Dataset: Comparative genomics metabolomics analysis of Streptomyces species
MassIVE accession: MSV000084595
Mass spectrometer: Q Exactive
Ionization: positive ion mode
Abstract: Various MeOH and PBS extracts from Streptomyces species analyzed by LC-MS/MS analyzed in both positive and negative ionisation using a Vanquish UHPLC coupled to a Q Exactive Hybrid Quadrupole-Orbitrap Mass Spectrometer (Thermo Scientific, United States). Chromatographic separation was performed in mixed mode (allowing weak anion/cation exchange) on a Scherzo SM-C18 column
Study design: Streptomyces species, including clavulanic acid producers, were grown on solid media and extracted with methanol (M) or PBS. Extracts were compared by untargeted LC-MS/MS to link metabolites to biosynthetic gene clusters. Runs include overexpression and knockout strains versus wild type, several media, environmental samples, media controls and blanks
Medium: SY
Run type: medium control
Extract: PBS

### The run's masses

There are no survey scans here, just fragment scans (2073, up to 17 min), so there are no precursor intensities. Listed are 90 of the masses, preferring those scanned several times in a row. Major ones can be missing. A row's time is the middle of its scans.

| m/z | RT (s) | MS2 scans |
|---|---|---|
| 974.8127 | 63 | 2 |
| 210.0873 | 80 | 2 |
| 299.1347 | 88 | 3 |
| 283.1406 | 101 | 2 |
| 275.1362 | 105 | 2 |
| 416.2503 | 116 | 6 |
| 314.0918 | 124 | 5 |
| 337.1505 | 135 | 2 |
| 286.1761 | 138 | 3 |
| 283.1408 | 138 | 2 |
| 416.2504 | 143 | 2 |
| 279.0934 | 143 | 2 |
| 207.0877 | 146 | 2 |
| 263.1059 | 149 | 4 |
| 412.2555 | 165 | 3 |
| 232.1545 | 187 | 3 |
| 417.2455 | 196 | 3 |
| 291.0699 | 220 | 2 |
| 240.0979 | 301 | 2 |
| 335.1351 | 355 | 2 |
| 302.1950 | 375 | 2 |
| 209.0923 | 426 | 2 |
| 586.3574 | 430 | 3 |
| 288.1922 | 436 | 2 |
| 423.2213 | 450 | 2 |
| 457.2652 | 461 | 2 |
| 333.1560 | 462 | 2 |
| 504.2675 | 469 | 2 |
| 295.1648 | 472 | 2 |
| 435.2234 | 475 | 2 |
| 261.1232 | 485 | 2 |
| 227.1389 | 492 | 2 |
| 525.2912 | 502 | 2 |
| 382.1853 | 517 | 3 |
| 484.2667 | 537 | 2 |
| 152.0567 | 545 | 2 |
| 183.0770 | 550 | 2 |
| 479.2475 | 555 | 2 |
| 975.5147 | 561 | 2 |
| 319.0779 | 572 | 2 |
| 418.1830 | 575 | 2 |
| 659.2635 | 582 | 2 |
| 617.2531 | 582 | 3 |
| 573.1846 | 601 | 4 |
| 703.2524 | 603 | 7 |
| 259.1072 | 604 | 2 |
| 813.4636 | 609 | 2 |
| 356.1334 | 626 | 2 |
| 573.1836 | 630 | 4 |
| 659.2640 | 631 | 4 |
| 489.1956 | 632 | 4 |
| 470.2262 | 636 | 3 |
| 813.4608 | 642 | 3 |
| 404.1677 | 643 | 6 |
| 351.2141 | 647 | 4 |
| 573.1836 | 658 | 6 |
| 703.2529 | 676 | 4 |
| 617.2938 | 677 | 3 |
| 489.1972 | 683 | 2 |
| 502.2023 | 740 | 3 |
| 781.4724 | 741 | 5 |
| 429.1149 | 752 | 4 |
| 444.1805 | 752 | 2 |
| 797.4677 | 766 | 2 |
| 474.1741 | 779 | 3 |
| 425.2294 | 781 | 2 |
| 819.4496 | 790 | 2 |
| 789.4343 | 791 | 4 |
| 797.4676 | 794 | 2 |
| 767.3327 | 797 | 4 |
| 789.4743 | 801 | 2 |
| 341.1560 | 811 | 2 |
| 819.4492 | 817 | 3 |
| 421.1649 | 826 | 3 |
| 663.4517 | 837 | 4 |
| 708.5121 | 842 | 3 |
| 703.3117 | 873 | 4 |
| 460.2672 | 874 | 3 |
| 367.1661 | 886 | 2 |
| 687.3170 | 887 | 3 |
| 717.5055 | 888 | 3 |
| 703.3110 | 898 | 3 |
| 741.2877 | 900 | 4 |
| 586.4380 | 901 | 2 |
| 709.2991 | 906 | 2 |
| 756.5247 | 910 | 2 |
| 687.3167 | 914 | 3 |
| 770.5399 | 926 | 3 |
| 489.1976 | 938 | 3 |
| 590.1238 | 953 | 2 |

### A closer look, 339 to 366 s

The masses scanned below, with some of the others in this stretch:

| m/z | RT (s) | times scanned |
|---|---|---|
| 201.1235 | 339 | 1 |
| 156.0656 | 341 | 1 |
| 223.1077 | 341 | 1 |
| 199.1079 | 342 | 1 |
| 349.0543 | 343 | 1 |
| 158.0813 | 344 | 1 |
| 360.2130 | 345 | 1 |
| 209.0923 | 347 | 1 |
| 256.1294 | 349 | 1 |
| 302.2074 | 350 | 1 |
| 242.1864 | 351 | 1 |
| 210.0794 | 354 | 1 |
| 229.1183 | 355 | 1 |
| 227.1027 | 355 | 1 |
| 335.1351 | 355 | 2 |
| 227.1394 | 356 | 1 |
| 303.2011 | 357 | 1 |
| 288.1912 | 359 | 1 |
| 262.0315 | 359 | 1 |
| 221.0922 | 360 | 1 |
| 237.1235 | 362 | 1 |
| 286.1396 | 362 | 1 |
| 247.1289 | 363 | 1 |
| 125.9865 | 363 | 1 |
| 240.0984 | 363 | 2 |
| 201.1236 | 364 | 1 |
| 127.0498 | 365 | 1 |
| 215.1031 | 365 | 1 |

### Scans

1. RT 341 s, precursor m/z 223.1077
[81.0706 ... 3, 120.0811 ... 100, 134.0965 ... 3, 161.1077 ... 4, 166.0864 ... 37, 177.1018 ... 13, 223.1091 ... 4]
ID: Formula C11H14N2O3, ion [M+H]+. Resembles Glycyl-L-phenylalanine (NCC(=O)NC(Cc1ccccc1)C(=O)O) but not peak for peak; possibly an isomer.

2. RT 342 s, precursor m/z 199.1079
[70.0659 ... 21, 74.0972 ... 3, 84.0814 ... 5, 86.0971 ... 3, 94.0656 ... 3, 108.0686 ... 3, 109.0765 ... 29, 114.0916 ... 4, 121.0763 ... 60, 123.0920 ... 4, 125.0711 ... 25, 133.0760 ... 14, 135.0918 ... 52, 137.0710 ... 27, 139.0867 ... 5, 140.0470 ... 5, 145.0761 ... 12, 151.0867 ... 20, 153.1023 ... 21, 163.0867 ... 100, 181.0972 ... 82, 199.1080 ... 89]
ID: Ion C9H15N2O3+, likely [M+H]+ of C9H14N2O3; structure open. (p = 0.97).
Structure candidates for C9H14N2O3 [M+H]+, most likely first:
- 2-Methyl-3-(2',3',4'-trihydroxybutyl)pyrazine, Cc1nccnc1CC(O)C(O)CO, p=0.26
- 4-(6-methylpyrazin-2-yl)butane-1,2,3-triol, Cc1cncc(CC(O)C(O)CO)n1, p=0.22
- other, p=0.52

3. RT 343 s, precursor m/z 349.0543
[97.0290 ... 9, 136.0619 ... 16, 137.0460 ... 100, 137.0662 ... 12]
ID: [M+H]+ of C10H13N4O8P; best candidate, uncertain: Inosine-5'-monophosphate, O=c1nc[nH]c2c1ncn2C1OC(COP(=O)(O)O)C(O)C1O. (p = 0.67).
Structure candidates for C10H13N4O8P [M+H]+, most likely first:
- Inosine-5'-monophosphate, O=c1nc[nH]c2c1ncn2C1OC(COP(=O)(O)O)C(O)C1O, p=0.67
- other, p=0.33

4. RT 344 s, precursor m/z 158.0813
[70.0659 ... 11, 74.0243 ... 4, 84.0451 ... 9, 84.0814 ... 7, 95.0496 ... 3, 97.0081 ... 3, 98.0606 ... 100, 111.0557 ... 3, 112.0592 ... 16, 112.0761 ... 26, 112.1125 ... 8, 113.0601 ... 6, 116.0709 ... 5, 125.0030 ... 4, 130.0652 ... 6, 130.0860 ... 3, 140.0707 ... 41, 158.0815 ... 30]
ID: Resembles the [M+H]+ spectrum of N-acetyl-dl-glutamic acid (CC(=O)NC(CCC(=O)O)C(=O)O, m/z 190.0710); the precursor differs by -O2. (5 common, 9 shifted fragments) So [M+H]+ of C7H11NO3. The scaffold is a hypothesis.

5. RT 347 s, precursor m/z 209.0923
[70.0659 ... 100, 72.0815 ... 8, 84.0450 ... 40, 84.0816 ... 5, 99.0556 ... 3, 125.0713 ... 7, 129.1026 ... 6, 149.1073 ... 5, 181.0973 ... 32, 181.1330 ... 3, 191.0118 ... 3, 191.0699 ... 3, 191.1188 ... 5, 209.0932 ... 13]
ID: Composition C10H13N2O3+; not identified further. (p = 1.00).
Structure candidates, most likely first:
- 1,7-diazatricyclo[7.3.0.03,7]dodecane-2,6,8-trione, O=C1C2CCC(=O)N2C(=O)C2CCCN12 as [M+H]+, p=0.21
- Cyclo(Pro-Glu), O=C(O)CCC1NC(=O)C2CCCN2C1=O as [M+H-H2O]+, p=0.10
- PyroGlu-Pro, O=C1CCC(C(=O)N2CCCC2C(=O)O)N1 as [M+H-H2O]+, p=0.06
- other, p=0.63

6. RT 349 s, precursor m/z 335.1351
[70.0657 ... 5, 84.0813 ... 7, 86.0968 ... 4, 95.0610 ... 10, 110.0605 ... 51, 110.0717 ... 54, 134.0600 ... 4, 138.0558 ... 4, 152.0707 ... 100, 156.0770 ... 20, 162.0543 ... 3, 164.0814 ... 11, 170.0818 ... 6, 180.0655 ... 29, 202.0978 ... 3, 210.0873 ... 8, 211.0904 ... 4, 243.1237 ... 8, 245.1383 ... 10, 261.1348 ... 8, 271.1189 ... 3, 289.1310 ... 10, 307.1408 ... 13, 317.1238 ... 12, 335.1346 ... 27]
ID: Composition C15H19N4O5+; not identified further. (p = 0.99)

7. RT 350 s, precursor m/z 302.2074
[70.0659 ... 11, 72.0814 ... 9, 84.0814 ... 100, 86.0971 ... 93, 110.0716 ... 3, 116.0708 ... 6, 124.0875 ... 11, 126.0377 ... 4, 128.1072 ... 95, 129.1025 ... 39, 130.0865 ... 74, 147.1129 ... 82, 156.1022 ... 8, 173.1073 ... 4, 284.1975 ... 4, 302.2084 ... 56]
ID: Ion C14H28N3O4+, likely [M+H]+ of C14H27N3O4; structure open. (p = 0.97).
Structure candidates for C14H27N3O4 [M+H]+, most likely first:
- CC(=O)NC(CC(C)C)C(=O)NC(CCCCN)C(=O)O, p=0.11
- CCC(C)C(NC(C)=O)C(=O)NC(CCCCN)C(=O)O (in silico), p=0.04
- other, p=0.85

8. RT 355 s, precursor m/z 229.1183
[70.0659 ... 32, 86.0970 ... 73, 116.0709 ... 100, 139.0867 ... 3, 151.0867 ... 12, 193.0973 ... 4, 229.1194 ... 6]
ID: Ion C10H17N2O4+, likely [M+H]+ of C10H16N2O4; structure open. (p = 0.86).
Structure candidates for C10H16N2O4 [M+H]+, most likely first:
- Pyroglutamylvaline, CC(C)C(NC(=O)C1CCC(=O)N1)C(=O)O, p=0.23
- Hydroxyprolyl-Proline, O=C(O)C1CCCN1C(=O)C1CC(O)CN1, p=0.03
- CC(C)C(N)C(=O)N1C(=O)CCC1C(=O)O, p=0.03
- other, p=0.71

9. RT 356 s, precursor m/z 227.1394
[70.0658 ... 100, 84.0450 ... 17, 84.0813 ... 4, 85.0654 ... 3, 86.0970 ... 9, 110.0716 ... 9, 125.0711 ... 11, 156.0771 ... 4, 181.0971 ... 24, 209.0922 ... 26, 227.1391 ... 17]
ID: Ion C11H19N2O3+, likely [M+H]+ of C11H18N2O3; structure open. (p = 0.90)

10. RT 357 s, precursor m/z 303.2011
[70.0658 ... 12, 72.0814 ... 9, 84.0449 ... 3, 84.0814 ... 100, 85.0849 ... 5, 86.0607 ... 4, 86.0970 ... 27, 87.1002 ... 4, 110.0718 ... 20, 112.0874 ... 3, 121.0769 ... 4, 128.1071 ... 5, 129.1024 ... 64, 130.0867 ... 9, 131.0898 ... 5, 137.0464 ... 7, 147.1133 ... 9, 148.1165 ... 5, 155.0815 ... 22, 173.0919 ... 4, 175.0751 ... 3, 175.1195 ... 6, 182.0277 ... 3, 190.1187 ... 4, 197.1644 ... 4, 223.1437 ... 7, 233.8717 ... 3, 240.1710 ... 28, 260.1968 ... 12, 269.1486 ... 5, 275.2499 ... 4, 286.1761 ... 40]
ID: Ion C13H27N4O4+, likely [M+H]+ of C13H26N4O4; structure open. (p = 0.91).
Structure candidates for C13H26N4O4 [M+H]+, most likely first:
- CCC(C)C(NC(N)=O)C(=O)NC(CCCCN)C(=O)O (in silico), p=0.17
- other, p=0.83

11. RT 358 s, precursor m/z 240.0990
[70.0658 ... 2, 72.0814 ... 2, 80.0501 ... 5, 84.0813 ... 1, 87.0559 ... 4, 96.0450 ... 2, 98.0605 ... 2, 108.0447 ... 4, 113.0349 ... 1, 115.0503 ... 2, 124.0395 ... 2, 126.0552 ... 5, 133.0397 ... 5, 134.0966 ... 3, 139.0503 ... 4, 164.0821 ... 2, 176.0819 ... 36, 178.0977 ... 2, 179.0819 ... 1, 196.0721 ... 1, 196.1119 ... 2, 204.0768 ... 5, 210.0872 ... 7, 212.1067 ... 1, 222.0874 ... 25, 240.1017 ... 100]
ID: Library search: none. Formula: undetermined. Low-mass fragments fit 139.0503 C6H7N2O2+, 126.0552 C6H8NO2+, 108.0447 C6H6NO+, 87.0559 C3H7N2O+, 80.0501 C5H6N+.

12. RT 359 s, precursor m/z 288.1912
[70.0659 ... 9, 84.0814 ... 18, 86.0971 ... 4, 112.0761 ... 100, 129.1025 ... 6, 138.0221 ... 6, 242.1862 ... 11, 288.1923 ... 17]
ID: Ion C13H26N3O4+, likely [M+H]+ of C13H25N3O4; structure open. (p = 0.98)

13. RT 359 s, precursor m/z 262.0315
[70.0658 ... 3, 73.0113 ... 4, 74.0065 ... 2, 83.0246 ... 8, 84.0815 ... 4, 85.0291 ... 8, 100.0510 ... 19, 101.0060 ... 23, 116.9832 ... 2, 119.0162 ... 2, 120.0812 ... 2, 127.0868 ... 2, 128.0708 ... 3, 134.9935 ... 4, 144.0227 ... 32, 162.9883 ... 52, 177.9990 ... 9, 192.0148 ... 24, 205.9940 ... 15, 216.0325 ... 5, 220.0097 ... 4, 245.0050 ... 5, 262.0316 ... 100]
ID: Best ion formula, uncertain: C8H12N3O3S2+. (p = 0.74)

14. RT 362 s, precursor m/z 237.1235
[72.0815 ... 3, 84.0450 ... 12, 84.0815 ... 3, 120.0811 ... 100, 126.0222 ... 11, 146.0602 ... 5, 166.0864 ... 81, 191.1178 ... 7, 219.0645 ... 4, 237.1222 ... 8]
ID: Ion C12H17N2O3+, likely [M+H]+ of C12H16N2O3; structure open. (p = 0.98).
Structure candidates for C12H16N2O3 [M+H]+, most likely first:
- Ala-phe, CC(N)C(=O)NC(Cc1ccccc1)C(=O)O, p=0.30
- other, p=0.70

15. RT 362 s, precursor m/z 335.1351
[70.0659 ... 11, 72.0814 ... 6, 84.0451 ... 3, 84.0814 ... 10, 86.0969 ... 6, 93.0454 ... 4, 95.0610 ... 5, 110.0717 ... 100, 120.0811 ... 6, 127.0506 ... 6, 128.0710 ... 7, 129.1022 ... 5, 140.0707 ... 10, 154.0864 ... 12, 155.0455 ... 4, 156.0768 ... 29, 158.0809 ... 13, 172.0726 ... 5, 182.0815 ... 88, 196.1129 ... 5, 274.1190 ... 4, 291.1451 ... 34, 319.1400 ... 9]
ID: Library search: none. Formula candidates: C15H19N4O5+ 0.56. If right, neutral C15H18N4O5, [M+H]+. Losses from the precursor: CO2 to 291.1451. Low-mass fragments fit 156.0768 C6H10N3O2+, 154.0864 C8H12NO2+, 110.0717 C5H8N3+, 84.0814 C5H10N+, 70.0659 C4H8N+.

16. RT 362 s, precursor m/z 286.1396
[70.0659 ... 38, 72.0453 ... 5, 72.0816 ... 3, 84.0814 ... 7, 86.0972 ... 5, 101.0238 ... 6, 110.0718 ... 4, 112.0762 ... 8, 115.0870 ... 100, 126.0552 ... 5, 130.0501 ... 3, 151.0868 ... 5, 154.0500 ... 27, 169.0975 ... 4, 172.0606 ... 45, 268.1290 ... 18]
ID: Ion C12H20N3O5+, likely [M+H]+ of C12H19N3O5; structure open. (p = 0.85).
Structure candidates for C12H19N3O5 [M+H]+, most likely first:
- O=C(O)CCC(=O)NCCC(=O)NC1CCCNC1=O (in silico), p=0.14
- CC(NC(=O)CCC(=O)O)C(=O)N1CCCC1C(N)=O (in silico), p=0.03
- other, p=0.83

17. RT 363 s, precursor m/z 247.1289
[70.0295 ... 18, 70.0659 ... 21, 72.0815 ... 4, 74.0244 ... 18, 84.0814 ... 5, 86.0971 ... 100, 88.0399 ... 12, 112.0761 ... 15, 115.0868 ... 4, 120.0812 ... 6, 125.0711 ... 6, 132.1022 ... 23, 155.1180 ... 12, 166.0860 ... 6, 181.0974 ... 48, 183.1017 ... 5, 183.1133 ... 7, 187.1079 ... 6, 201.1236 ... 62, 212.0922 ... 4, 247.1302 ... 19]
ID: Ion C10H19N2O5+, likely [M+H]+ of C10H18N2O5; structure open. (p = 0.94).
Structure candidates for C10H18N2O5 [M+H]+, most likely first:
- beta-Aspartylleucine, CC(C)CC(NC(=O)CC(N)C(=O)O)C(=O)O, p=0.24
- Asp-Ile, CCC(C)C(NC(=O)C(N)CC(=O)O)C(=O)O, p=0.03
- other, p=0.73

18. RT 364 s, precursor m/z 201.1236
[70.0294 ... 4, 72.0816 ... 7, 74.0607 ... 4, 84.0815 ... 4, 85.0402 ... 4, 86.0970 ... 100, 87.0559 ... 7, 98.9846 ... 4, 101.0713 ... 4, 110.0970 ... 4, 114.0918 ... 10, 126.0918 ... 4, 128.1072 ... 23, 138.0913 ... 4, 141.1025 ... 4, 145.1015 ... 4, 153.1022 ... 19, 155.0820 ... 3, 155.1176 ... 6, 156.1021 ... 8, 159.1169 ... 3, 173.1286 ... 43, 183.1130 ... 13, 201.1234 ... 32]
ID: Composition C9H17N2O3+; not identified further. Possibly formed in the source. (p = 1.00)

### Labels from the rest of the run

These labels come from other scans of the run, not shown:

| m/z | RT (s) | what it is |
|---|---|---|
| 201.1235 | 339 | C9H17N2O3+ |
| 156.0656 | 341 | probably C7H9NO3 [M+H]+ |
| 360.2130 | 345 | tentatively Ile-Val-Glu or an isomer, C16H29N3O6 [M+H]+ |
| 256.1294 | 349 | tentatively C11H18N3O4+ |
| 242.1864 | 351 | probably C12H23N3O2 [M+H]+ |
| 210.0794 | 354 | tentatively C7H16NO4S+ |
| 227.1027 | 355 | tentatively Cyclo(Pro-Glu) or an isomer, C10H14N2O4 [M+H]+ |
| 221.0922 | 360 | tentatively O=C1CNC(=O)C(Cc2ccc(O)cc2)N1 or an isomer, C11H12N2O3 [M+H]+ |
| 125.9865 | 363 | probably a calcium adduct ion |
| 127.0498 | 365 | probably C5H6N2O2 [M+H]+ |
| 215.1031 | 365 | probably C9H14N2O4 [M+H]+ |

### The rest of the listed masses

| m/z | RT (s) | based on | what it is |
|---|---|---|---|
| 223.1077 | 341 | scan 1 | tentatively Glycyl-L-phenylalanine or an isomer, C11H14N2O3 [M+H]+ |
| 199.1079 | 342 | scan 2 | probably C9H14N2O3 [M+H]+ |
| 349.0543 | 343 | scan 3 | tentatively Inosine-5'-monophosphate, C10H13N4O8P [M+H]+ |
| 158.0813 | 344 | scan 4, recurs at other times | probably C7H11NO3 [M+H]+ (perhaps background, or a peak's tail) |
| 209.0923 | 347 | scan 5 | C10H13N2O3+ |
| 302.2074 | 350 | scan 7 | probably C14H27N3O4 [M+H]+ |
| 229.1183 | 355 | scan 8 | probably C10H16N2O4 [M+H]+ |
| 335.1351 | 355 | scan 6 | C15H19N4O5+ |
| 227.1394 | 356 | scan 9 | probably C11H18N2O3 [M+H]+ |
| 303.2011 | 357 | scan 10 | probably C13H26N4O4 [M+H]+ |
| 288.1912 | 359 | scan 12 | probably C13H25N3O4 [M+H]+ |
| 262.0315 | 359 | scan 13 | tentatively C8H12N3O3S2+ |
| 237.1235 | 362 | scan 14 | probably C12H16N2O3 [M+H]+ |
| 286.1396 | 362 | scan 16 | probably C12H19N3O5 [M+H]+ |
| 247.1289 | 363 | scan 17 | probably C10H18N2O5 [M+H]+ |
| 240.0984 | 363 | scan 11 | unknown |
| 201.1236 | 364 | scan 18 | C9H17N2O3+ |